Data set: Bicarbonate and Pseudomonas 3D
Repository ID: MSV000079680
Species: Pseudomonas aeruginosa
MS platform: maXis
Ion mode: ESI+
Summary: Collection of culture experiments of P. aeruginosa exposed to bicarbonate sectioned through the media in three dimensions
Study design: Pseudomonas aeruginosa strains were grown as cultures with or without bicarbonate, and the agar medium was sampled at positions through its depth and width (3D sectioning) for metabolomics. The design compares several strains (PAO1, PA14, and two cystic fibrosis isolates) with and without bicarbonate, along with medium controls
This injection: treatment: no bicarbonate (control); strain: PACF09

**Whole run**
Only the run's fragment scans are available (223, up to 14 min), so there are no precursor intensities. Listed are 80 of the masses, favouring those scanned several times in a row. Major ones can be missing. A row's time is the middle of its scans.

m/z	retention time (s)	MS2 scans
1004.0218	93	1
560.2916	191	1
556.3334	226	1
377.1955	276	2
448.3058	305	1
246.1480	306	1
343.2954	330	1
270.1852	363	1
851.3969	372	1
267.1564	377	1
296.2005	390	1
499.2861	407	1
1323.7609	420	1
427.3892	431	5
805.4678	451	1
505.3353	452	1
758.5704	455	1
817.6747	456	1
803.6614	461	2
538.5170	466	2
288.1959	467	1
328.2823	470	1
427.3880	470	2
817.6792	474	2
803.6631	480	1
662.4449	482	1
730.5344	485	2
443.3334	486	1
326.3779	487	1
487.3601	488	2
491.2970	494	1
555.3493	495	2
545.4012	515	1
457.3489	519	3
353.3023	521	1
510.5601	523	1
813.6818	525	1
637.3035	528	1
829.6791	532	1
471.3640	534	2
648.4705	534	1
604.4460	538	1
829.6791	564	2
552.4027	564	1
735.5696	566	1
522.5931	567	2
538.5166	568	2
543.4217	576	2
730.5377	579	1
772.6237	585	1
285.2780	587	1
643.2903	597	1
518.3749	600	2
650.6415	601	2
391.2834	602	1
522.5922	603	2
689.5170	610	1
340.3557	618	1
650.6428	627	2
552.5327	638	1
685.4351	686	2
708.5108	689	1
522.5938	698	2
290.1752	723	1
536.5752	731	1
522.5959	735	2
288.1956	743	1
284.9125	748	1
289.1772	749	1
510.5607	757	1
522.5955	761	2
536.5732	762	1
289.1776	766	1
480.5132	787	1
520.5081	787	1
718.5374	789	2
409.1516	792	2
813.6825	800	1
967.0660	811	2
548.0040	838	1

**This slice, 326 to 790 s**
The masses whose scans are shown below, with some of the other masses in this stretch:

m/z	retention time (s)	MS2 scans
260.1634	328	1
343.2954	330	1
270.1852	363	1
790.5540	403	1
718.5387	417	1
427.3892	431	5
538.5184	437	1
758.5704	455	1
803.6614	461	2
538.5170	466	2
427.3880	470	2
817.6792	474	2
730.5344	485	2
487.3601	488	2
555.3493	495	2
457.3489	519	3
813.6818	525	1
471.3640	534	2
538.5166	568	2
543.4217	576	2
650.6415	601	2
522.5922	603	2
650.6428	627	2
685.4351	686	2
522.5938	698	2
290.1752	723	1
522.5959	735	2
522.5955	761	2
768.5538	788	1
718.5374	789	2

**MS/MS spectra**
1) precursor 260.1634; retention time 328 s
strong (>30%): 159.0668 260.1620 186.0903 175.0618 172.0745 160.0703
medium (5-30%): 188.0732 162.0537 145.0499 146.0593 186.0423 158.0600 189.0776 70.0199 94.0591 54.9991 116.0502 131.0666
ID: Likely formula C16H21NO2 ([M+H]+, ion C16H22NO2+). Estimated probability 0.90. Likely class: Quinolines and derivatives.
Assigned peaks:
- m/z 116.0502 C8H6N+ (loss of C8H16O2)
- m/z 146.0593 C9H8NO+ (loss of C7H14O)
- m/z 158.0600 C10H8NO+ (loss of C6H14O)
- m/z 159.0668 C10H9NO+•
- m/z 162.0537 C9H8NO2+ (loss of C7H14)
- m/z 172.0745 C11H10NO+ (loss of C5H12O)
- m/z 175.0618 C10H9NO2+•
- m/z 186.0903 C12H12NO+ (loss of C4H10O)
- m/z 260.1620 precursor
Structure candidates for C16H21NO2 [M+H]+, most likely first:
- 2-(7-hydroxyheptyl)-1H-quinolin-4-one, O=c1cc(CCCCCCCO)[nH]c2ccccc12: 0.10
- other: 0.90

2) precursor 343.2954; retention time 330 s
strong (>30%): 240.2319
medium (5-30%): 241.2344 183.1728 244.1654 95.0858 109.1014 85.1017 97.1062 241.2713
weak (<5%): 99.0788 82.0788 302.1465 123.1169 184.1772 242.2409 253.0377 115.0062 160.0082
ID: The ion is C19H39N2O3+. Estimated probability 1.00. Likely class: Carboxylic acids and derivatives.
Assigned peaks:
- m/z 85.1017 C6H13+
- m/z 95.0858 C7H11+
- m/z 109.1014 C8H13+
- m/z 123.1169 C9H15+
- m/z 183.1728 C12H23O+ (loss of C7H16N2O2)
- m/z 240.2319 C15H30NO+ (loss of C4H9NO2)

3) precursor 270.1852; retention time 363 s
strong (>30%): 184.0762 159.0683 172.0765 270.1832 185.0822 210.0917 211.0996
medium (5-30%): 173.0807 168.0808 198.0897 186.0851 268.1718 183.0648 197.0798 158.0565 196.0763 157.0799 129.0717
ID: Candidate ion formulas, none certain: C18H24NO+ 0.83. If right, neutral C18H23NO, [M+H]+. Assuming C18H24NO+: fragment formulas: 198.0897 C13H12NO+, 184.0762 C12H10NO+, 172.0765 C11H10NO+, 168.0808 C12H10N+.

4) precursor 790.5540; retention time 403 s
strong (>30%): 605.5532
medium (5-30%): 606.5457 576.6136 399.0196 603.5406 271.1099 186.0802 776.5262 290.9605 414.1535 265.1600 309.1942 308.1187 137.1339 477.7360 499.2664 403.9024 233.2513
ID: No confident match or formula.

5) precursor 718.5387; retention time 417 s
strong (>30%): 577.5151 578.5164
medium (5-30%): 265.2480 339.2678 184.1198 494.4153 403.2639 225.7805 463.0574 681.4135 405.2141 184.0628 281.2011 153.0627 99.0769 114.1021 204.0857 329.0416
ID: Lipid: PE 34:1 (C39H76NO8P, [M+H]+). Only the total of carbons and double bonds is known.
Assigned peaks:
- m/z 204.0857 C8H14NO5+
- m/z 577.5151 C37H69O4+ (loss of C2H8NO4P)
- m/z 578.5164 C36H68NO4+ (loss of C3H9O4P)

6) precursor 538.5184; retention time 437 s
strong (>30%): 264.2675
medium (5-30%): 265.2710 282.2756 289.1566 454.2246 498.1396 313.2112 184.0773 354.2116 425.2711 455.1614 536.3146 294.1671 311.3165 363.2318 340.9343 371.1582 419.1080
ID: Lipid: Cer 18:1;O2/16:0 (C34H67NO3, [M+H]+). Double-bond positions are not determined.
Assigned peaks:
- m/z 264.2675 C18H34N+

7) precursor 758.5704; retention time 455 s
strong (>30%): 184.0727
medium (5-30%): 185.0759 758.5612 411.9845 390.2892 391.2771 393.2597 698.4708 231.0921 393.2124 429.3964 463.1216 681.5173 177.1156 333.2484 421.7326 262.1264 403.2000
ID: phosphatidylcholine; PC 34:2; C42H80NO8P; [M+H]+.
Assigned peaks:
- m/z 184.0727 C5H15NO4P+
- m/z 393.2597 C30H33+
- m/z 403.2000 C23H32O4P+
- m/z 681.5173 C40H74O6P+ (loss of C2H7NO2)
- m/z 758.5612 precursor

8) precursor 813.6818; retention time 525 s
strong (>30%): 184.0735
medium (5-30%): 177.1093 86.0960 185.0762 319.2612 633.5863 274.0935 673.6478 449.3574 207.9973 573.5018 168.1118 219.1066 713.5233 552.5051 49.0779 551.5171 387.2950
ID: SM 42:2;O2, C47H93N2O6P, [M+H]+; sphingomyelin by its class-specific fragments. Sum composition; the individual chains are not resolved.
Assigned peaks:
- m/z 86.0960 C5H12N+
- m/z 184.0735 C5H15NO4P+
- m/z 319.2612 C21H35O2+
- m/z 573.5018 C34H70O4P+

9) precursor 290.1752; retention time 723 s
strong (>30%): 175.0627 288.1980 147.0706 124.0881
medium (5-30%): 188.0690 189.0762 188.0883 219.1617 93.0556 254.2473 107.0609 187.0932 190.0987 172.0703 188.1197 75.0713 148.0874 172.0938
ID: Tentative composition C17H24NO3+. Much of the strong signal is not assigned to this ion.

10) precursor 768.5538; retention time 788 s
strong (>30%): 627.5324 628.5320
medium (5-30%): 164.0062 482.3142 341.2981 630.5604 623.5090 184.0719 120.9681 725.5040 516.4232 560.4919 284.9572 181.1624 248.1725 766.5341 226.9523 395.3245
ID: Tentative composition C43H79NO8P+. Estimated probability 0.89. Likely class: Glycerophospholipids.
Assigned peaks:
- m/z 120.9681 C2H2O4P+
- m/z 184.0719 C5H15NO4P+
- m/z 627.5324 C41H71O4+ (loss of C2H8NO4P)
- m/z 628.5320 C40H70NO4+ (loss of C3H9O4P)

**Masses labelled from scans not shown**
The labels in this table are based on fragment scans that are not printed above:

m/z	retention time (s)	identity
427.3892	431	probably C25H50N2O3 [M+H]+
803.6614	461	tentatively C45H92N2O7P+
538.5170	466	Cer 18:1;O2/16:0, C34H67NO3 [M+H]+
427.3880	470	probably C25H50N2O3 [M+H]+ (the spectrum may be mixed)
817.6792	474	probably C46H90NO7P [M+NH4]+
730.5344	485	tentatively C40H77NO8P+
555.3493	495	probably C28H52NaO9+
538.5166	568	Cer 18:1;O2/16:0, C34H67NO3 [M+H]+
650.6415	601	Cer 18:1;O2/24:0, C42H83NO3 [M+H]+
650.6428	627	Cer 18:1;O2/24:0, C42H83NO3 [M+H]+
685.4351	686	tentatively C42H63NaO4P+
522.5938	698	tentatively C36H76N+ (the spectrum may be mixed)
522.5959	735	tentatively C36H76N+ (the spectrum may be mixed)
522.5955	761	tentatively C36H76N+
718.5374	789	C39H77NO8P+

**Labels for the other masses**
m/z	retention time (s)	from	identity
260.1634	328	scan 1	probably C16H21NO2 [M+H]+
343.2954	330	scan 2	C19H39N2O3+
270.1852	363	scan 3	no label
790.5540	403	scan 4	no label
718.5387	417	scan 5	PE 34:1, C39H76NO8P [M+H]+
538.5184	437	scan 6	Cer 18:1;O2/16:0, C34H67NO3 [M+H]+
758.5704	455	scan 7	PC 34:2, C42H80NO8P [M+H]+
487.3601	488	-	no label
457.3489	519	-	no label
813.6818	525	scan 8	SM 42:2;O2, C47H93N2O6P [M+H]+
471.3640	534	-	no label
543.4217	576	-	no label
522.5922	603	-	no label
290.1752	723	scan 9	tentatively C17H24NO3+ (the spectrum may be mixed)
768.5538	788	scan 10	tentatively C43H79NO8P+